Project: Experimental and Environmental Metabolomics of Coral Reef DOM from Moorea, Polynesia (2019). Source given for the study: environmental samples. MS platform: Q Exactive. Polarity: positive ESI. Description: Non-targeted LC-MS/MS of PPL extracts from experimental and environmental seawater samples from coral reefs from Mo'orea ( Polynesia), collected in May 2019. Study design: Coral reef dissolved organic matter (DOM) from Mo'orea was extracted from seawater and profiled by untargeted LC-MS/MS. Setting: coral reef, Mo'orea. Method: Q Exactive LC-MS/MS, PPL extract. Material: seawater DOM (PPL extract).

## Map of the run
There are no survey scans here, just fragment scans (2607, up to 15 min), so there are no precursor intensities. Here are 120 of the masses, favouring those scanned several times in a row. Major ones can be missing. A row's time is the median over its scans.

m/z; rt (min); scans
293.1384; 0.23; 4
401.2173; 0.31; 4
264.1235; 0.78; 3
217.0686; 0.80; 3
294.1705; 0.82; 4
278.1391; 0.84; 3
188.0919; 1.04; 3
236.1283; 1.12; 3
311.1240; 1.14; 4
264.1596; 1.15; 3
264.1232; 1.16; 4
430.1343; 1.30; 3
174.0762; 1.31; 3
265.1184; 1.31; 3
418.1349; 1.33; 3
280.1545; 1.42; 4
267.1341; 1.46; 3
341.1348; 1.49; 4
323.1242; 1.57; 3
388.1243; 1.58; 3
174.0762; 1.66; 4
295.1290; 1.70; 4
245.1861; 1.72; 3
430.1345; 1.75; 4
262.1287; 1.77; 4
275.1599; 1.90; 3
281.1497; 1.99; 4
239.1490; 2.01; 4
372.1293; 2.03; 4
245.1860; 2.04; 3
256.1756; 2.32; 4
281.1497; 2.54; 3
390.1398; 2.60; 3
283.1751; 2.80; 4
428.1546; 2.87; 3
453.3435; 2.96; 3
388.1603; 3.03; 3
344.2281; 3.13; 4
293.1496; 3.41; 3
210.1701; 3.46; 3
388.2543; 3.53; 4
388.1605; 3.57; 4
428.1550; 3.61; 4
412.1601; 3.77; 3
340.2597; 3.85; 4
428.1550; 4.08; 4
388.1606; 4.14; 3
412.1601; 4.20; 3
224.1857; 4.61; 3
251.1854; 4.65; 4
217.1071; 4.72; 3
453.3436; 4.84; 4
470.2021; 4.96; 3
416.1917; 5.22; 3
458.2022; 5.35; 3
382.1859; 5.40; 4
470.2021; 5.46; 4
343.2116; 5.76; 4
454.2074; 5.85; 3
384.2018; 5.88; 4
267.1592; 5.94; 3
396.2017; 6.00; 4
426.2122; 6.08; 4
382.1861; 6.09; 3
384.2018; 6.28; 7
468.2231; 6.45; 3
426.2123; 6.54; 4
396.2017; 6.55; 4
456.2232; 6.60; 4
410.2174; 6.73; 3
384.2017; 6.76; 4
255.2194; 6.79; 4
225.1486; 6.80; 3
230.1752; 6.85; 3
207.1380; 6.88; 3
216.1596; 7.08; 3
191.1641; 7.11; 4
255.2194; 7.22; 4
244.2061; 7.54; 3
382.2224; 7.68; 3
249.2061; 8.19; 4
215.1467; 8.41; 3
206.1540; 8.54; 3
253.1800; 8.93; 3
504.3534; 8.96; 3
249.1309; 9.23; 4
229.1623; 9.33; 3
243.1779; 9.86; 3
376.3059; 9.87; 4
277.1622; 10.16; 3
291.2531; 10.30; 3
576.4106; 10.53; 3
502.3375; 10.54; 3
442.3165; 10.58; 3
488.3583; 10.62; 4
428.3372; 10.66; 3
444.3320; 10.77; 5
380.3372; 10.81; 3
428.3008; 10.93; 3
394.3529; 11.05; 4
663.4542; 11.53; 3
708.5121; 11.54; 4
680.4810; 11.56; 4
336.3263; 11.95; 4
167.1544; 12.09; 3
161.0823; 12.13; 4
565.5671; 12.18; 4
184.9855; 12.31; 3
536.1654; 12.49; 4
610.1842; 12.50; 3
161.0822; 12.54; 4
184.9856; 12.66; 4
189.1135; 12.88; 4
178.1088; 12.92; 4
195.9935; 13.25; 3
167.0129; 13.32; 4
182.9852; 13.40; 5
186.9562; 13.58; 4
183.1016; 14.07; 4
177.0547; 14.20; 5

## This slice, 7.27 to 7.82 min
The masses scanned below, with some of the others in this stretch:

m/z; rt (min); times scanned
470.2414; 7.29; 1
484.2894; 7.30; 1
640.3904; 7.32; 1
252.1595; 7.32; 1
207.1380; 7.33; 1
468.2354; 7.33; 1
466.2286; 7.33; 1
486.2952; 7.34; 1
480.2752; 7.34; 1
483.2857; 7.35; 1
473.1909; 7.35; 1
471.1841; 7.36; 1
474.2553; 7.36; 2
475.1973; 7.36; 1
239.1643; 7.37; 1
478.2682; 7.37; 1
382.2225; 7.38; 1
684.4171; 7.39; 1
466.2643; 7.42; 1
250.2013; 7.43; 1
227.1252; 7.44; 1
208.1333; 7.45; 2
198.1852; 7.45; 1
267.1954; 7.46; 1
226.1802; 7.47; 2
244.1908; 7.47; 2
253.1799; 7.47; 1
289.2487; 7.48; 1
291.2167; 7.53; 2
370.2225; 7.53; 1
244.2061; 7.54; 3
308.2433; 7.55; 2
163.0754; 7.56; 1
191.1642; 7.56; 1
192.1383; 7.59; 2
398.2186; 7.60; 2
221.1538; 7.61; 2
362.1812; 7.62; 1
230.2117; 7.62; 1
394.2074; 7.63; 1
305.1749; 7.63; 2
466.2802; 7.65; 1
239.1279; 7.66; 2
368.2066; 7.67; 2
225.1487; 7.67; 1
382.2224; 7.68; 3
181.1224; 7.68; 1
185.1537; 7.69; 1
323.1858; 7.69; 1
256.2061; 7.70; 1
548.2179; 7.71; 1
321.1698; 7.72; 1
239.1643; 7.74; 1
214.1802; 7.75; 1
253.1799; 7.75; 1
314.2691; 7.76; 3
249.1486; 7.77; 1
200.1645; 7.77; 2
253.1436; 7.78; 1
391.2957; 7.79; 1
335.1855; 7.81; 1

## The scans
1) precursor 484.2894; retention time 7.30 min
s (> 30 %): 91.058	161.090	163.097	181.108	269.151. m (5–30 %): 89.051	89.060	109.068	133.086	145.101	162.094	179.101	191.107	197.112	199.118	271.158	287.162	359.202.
Best ion formula, uncertain: C25H42NO8+. A better scan would help confirm this. Some main peaks are unassigned, so the spectrum may be mixed.

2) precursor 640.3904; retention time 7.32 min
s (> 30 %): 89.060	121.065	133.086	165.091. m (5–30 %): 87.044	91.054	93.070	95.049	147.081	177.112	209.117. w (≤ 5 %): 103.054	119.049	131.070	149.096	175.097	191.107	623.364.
Likely OCCOCCOCCOCCOCCOCCOCCOCCOCCOCCOCCOCCOc1ccccc1 (C30H54O13, [M+NH4]+).
Candidates for C30H54O13 [M+NH4]+, with the chance of each: OCCOCCOCCOCCOCCOCCOCCOCCOCCOCCOCCOCCOc1ccccc1 (0.75); not listed (0.25)
Peaks: 209.117 C12H17O3+ (piece *CCOCCOCCOc1ccccc1); 177.112 C8H17O4+ (piece *CCOCCOCCOCCO); 165.091 C10H13O2+ (piece *CCOCCOc1ccccc1); 147.081 C10H11O+; 133.086 C6H13O3+ (piece *CCOCCOCCO); 131.070 C6H11O3+; 121.065 C8H9O+ (piece *CCOc1ccccc1); 95.049 C6H7O+ (piece *Oc1ccccc1); 93.070 C7H9+; 91.054 C7H7+; 89.060 C4H9O2+ (piece *CCOCCO); 87.044 C4H7O2+

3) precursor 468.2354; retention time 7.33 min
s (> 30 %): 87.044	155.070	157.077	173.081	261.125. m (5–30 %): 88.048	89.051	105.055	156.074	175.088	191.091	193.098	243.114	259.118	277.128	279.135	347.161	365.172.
Fragments with one fitting formula: 173.081 C8H13O4+, 155.070 C8H11O3+, 105.055 C4H9O3+, 87.044 C4H7O2+. No formula scored well. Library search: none.

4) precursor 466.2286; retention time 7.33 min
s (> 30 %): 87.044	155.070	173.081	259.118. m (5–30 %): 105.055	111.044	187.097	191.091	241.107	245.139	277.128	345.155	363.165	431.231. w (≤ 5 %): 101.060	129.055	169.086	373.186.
Likely CC(O)CC(=O)OC(C)CC(=O)OC(C)CC(=O)OC(C)CC(=O)OC(C)CC(=O)O (C20H32O11, [M+NH4]+).
Candidates for C20H32O11 [M+NH4]+, with the chance of each: CC(O)CC(=O)OC(C)CC(=O)OC(C)CC(=O)OC(C)CC(=O)OC(C)CC(=O)O (0.73); not listed (0.27)
Peaks: 363.165 C16H27O9+; 345.155 C16H25O8+; 277.128 C12H21O7+; 259.118 C12H19O6+; 245.139 C12H21O5+; 241.107 C12H17O5+; 191.091 C8H15O5+; 187.097 C9H15O4+; 173.081 C8H13O4+; 155.070 C8H11O3+; 111.044 C6H7O2+; 105.055 C4H9O3+; 101.060 C5H9O2+; 87.044 C4H7O2+

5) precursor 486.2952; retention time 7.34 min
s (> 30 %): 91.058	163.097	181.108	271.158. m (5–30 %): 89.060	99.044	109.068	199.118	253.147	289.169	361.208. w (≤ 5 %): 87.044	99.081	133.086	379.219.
Fragments with one fitting formula: 99.044 C5H7O2+, 89.060 C4H9O2+. No formula scored well. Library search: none.

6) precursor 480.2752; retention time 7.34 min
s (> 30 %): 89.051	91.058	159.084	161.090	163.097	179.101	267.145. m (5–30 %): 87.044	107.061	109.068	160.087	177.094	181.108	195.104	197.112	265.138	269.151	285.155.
Fragments with one fitting formula: 87.044 C4H7O2+. No formula scored well. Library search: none.

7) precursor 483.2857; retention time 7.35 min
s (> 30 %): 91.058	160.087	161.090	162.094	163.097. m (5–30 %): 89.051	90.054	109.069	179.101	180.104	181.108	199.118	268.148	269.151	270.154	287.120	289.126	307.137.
Fragments with one fitting formula: 160.087 C9H10N3+. No formula scored well. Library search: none.

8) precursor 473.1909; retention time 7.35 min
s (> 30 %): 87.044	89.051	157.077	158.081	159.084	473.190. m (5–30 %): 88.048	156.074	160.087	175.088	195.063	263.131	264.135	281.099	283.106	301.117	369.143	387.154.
Fragments with one fitting formula: 87.044 C4H7O2+. No formula scored well. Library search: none.

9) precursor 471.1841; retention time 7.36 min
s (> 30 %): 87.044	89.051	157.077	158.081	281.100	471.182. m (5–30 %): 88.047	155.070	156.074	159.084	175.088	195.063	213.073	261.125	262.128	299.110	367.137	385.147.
Comes out with scan 4, and the two masses fit one molecule, C20H32O11, as [M+NH4]+ there and [M+Na]+ here. The ion is then C20H32NaO11+.

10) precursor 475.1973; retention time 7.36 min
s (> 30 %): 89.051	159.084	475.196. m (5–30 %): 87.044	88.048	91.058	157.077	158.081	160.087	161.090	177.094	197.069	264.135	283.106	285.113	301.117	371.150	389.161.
Fragments with one fitting formula: 87.044 C4H7O2+. No formula scored well. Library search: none.

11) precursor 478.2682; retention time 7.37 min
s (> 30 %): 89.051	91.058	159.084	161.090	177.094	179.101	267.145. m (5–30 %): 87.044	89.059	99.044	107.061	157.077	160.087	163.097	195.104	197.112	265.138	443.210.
Fragments with one fitting formula: 163.097 C7H15O4+, 99.044 C5H7O2+, 89.059 C4H9O2+, 87.044 C4H7O2+. Often a marker: 89.059 (polyethylene glycol unit); isomers are possible. No formula scored well. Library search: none.

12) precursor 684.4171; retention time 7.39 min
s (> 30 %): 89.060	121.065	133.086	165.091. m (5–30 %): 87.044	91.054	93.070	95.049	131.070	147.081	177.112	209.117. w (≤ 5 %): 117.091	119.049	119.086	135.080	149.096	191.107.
[M+NH4]+ of C32H58O14; best candidate, uncertain: OCCOCCOCCOCCOCCOCCOCCOCCOCCOCCOCCOCCOCCOc1ccccc1.
Candidates for C32H58O14 [M+NH4]+, with the chance of each: OCCOCCOCCOCCOCCOCCOCCOCCOCCOCCOCCOCCOCCOc1ccccc1 (0.61); not listed (0.39)
Peaks: 209.117 C12H17O3+; 177.112 C8H17O4+; 165.091 C10H13O2+; 147.081 C10H11O+; 133.086 C6H13O3+; 131.070 C6H11O3+; 121.065 C8H9O+; 95.049 C6H7O+; 93.070 C7H9+; 91.054 C7H7+; 89.060 C4H9O2+; 87.044 C4H7O2+

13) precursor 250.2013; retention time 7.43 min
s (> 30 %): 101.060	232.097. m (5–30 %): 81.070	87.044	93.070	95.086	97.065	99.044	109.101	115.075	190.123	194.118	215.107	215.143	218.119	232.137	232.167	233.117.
Best ion formula, uncertain: C12H28NO4+. This ion alone may not settle the call.

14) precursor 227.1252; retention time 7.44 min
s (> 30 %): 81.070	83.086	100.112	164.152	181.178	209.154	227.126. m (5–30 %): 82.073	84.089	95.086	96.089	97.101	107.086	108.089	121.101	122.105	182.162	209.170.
Ion C10H20NaO4+, likely [M+Na]+ of C10H20O4; structure open. Some main peaks are unassigned, so the spectrum may be mixed.

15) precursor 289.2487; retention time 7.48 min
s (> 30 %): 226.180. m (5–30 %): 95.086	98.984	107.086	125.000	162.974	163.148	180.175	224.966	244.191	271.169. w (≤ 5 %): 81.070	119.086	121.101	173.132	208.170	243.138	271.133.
The ion is C15H33N2O3+. This ion alone may not settle the call.
Peaks: 244.191 C13H26NO3+ loss of C2H7N; 226.180 C13H24NO2+; 208.170 C13H22NO+; 180.175 C12H22N+; 163.148 C12H19+; 121.101 C9H13+; 119.086 C9H11+; 107.086 C8H11+; 95.086 C7H11+; 81.070 C6H9+

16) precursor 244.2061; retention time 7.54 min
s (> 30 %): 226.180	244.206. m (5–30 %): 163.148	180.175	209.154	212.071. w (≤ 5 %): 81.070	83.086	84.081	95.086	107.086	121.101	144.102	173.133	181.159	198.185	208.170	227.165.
Fragments with one fitting formula: 173.133 C13H17+, 163.148 C12H19+, 121.101 C9H13+, 107.086 C8H11+, 95.086 C7H11+, 84.081 C5H10N+, 83.086 C6H11+, 81.070 C6H9+. No formula scored well. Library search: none.

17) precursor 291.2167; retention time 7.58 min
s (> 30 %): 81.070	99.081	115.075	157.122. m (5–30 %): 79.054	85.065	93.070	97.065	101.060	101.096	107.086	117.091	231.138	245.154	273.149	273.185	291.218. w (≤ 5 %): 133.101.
Ion C15H31O5+, likely [M+H]+ of C15H30O5; structure open.
Peaks: 291.218 precursor; 157.122 C9H17O2+; 133.101 C10H13+; 117.091 C6H13O2+; 115.075 C6H11O2+; 107.086 C8H11+; 101.096 C6H13O+; 101.060 C5H9O2+; 99.081 C6H11O+; 97.065 C6H9O+; 93.070 C7H9+; 85.065 C5H9O+; 81.070 C6H9+; 79.054 C6H7+

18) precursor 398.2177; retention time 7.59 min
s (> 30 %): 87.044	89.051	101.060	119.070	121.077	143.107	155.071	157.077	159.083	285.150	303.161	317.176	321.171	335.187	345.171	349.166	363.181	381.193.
Probably not a sample metabolite as such: calcium adduct ion, CaC16H38O8+.

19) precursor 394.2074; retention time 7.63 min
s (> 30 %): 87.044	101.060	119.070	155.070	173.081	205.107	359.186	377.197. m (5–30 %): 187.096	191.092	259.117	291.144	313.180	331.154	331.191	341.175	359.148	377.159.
Ion C17H32NO9+, likely [M+NH4]+ of C17H28O9; structure open. Class: Carboxylic acids and derivatives.
Peaks: 291.144 C13H23O7+; 259.117 C12H19O6+; 205.107 C9H17O5+; 191.092 C8H15O5+; 187.096 C9H15O4+; 173.081 C8H13O4+; 155.070 C8H11O3+; 119.070 C5H11O3+; 101.060 C5H9O2+; 87.044 C4H7O2+

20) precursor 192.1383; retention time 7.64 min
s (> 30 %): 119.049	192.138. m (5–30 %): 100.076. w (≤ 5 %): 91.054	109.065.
[M+H]+ of C12H17NO: DEET, CCN(CC)C(=O)c1cccc(C)c1. Class: Benzene and substituted derivatives.
Candidates for C12H17NO [M+H]+, with the chance of each: DEET, CCN(CC)C(=O)c1cccc(C)c1 (0.94); not listed (0.06)
Peaks: 192.138 precursor; 119.049 C8H7O+ (piece *C(=O)c1cccc(C)c1); 100.076 C5H10NO+ (piece *C(=O)N(CC)CC)

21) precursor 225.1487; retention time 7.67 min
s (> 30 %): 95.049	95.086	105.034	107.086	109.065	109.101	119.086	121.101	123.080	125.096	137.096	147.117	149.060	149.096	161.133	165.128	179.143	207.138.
Ion C13H21O3+, likely [M+H]+ of C13H20O3; structure open.
Peaks: 207.138 C13H19O2+ loss of H2O; 179.143 C12H19O+ loss of CH2O2; 165.128 C11H17O+ loss of C2H4O2; 161.133 C12H17+ loss of CH2O2 + H2O; 149.096 C10H13O+ loss of C3H8O2; 147.117 C11H15+ loss of C2H6O3; 137.096 C9H13O+ loss of C4H8O2; 125.096 C8H13O+; 123.080 C8H11O+; 121.101 C9H13+; 119.086 C9H11+; 109.101 C8H13+; 109.065 C7H9O+; 107.086 C8H11+; 105.034 C7H5O+; 95.086 C7H11+; 95.049 C6H7O+

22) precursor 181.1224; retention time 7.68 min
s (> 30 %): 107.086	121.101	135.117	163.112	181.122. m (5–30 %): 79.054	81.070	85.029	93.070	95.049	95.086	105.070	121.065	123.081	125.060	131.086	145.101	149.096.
The ion is C11H17O2+.
Peaks: 181.122 precursor; 163.112 C11H15O+ loss of H2O; 149.096 C10H13O+ loss of CH4O; 145.101 C11H13+ loss of 2 H2O; 135.117 C10H15+ loss of CH2O2; 131.086 C10H11+; 125.060 C7H9O2+ loss of C4H8; 123.081 C8H11O+ loss of C3H6O; 121.101 C9H13+ loss of C2H4O2; 121.065 C8H9O+ loss of C3H8O; 107.086 C8H11+ loss of C3H6O2; 105.070 C8H9+ loss of C3H8O2; 95.086 C7H11+ loss of C4H6O2; 95.049 C6H7O+ loss of C5H10O; 93.070 C7H9+ loss of C4H8O2; 85.029 C4H5O2+ loss of C7H12; 81.070 C6H9+; 79.054 C6H7+

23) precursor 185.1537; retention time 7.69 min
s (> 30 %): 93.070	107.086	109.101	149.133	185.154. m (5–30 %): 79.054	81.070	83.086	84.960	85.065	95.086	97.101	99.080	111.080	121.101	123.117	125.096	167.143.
Ion C11H21O2+, likely [M+H]+ of C11H20O2; structure open.
Peaks: 185.154 precursor; 167.143 C11H19O+ loss of H2O; 149.133 C11H17+ loss of 2 H2O; 125.096 C8H13O+ loss of C3H8O; 123.117 C9H15+ loss of C2H6O2; 121.101 C9H13+; 111.080 C7H11O+ loss of C4H10O; 109.101 C8H13+ loss of C3H8O2; 107.086 C8H11+; 99.080 C6H11O+ loss of C5H10O; 97.101 C7H13+ loss of C4H8O2; 95.086 C7H11+ loss of C4H10O2; 93.070 C7H9+; 85.065 C5H9O+; 83.086 C6H11+; 81.070 C6H9+; 79.054 C6H7+

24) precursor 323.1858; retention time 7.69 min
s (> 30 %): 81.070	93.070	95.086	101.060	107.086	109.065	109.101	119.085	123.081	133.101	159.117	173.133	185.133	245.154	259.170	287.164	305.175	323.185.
Ion C18H27O5+, likely [M+H]+ of C18H26O5; structure open.
Peaks: 323.185 precursor; 305.175 C18H25O4+ loss of H2O; 287.164 C18H23O3+ loss of 2 H2O; 259.170 C17H23O2+ loss of CH2O2 + H2O; 245.154 C16H21O2+ loss of C2H6O3; 185.133 C14H17+; 173.133 C13H17+; 159.117 C12H15+; 133.101 C10H13+; 123.081 C8H11O+; 119.085 C9H11+; 109.101 C8H13+; 109.065 C7H9O+; 107.086 C8H11+; 101.060 C5H9O2+; 95.086 C7H11+; 93.070 C7H9+; 81.070 C6H9+

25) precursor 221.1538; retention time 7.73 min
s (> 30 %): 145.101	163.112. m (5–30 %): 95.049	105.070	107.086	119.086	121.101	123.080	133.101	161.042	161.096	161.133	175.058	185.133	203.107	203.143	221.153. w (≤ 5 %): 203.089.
The ion is C14H21O2+.
Peaks: 221.153 precursor; 203.143 C14H19O+ loss of H2O; 185.133 C14H17+ loss of 2 H2O; 163.112 C11H15O+ loss of C3H6O; 161.133 C12H17+ loss of C2H4O2; 161.096 C11H13O+ loss of C3H8O; 145.101 C11H13+ loss of C3H8O2; 133.101 C10H13+ loss of C4H8O2; 123.080 C8H11O+ loss of C6H10O; 121.101 C9H13+; 119.086 C9H11+; 107.086 C8H11+; 105.070 C8H9+; 95.049 C6H7O+

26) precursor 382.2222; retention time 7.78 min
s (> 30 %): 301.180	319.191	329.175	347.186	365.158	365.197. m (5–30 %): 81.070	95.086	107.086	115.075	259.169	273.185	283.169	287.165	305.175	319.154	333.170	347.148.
Ion C20H32NO6+, likely [M+NH4]+ of C20H28O6; structure open.
Peaks: 365.197 C20H29O6+ loss of NH3; 347.186 C20H27O5+ loss of H2O + NH3; 333.170 C19H25O5+; 329.175 C20H25O4+ loss of 2 H2O + NH3; 319.191 C19H27O4+ loss of CH5NO2; 319.154 C18H23O5+; 305.175 C18H25O4+ loss of C2H7NO2; 301.180 C19H25O3+; 287.165 C18H23O3+; 283.169 C19H23O2+; 273.185 C18H25O2+; 259.169 C17H23O2+; 115.075 C6H11O2+; 107.086 C8H11+; 95.086 C7H11+; 81.070 C6H9+

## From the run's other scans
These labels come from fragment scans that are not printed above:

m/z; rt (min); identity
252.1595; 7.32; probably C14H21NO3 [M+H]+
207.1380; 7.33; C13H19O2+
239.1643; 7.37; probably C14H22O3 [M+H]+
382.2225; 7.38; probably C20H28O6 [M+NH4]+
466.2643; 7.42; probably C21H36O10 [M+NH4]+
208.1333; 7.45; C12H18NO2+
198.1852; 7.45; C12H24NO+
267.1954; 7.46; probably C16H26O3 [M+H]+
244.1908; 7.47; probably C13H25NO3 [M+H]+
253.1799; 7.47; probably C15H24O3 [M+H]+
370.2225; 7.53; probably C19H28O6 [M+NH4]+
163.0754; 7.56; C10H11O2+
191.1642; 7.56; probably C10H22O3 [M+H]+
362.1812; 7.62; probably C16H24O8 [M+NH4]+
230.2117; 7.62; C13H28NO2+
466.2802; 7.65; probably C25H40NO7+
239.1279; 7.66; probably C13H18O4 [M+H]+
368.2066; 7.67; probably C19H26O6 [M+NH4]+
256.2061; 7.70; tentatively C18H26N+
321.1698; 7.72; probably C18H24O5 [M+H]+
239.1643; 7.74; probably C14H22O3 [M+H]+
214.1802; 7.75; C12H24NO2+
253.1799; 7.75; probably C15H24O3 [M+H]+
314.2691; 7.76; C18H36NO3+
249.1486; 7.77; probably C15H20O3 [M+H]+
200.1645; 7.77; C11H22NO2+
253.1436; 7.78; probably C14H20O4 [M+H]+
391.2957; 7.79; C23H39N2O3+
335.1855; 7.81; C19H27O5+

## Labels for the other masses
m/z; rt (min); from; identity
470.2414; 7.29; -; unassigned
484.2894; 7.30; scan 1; tentatively C25H42NO8+ (the spectrum may be mixed)
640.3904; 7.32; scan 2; likely OCCOCCOCCOCCOCCOCCOCCOCCOCCOCCOCCOCCOc1ccccc1, C30H54O13 [M+NH4]+, usually a lab contaminant
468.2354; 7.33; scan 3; unassigned
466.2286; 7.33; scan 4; likely CC(O)CC(=O)OC(C)CC(=O)OC(C)CC(=O)OC(C)CC(=O)OC(C)CC(=O)O, C20H32O11 [M+NH4]+
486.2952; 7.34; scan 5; unassigned
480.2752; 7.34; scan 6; unassigned
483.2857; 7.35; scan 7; unassigned
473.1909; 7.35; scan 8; unassigned
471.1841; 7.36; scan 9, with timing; probably [M+Na]+ of the molecule that gives 466.2286 (C20H32O11)
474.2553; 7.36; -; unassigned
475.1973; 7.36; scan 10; unassigned
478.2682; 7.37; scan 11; unassigned
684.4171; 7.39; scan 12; tentatively OCCOCCOCCOCCOCCOCCOCCOCCOCCOCCOCCOCCOCCOc1ccccc1, C32H58O14 [M+NH4]+, usually a lab contaminant
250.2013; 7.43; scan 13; tentatively C12H28NO4+
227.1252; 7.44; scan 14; probably C10H20O4 [M+Na]+ (the spectrum may be mixed)
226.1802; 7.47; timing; probably [M+H-H2O]+ of the molecule that gives 244.1908 (C13H25NO3)
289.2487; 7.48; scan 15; probably C15H33N2O3+
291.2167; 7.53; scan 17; probably C15H30O5 [M+H]+
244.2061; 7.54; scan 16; unassigned
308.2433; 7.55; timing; probably [M+NH4]+ of the molecule that gives 291.2167 (C15H30O5)
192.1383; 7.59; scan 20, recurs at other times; DEET, C12H17NO [M+H]+ (perhaps background, or a peak's tail)
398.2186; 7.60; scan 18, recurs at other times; probably a calcium adduct ion (perhaps background, or a peak's tail)
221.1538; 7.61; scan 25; C14H21O2+
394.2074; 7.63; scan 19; probably C17H28O9 [M+NH4]+
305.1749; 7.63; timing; probably [M+H-H2O]+ of the molecule that gives 323.1858 (C18H26O5)
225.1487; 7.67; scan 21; probably C13H20O3 [M+H]+
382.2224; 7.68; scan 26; probably C20H28O6 [M+NH4]+
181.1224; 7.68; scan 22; C11H17O2+
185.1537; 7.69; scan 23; probably C11H20O2 [M+H]+
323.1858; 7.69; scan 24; probably C18H26O5 [M+H]+
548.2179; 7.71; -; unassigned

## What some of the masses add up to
- At 7.33 min, 2 masses probably come from one molecule, likely CC(O)CC(=O)OC(C)CC(=O)OC(C)CC(=O)OC(C)CC(=O)OC(C)CC(=O)O (C20H32O11): 466.2286 [M+NH4]+ and 471.1841 [M+Na]+.
- At 7.47 min, 2 masses probably come from one molecule, C13H25NO3: 244.1908 [M+H]+ and 226.1802 [M+H-H2O]+.
- At 7.53 min, 2 masses probably come from one molecule, C15H30O5: 291.2167 [M+H]+ and 308.2433 [M+NH4]+.
- At 7.69 min, 2 masses probably come from one molecule, C18H26O5: 323.1858 [M+H]+ and 305.1749 [M+H-H2O]+.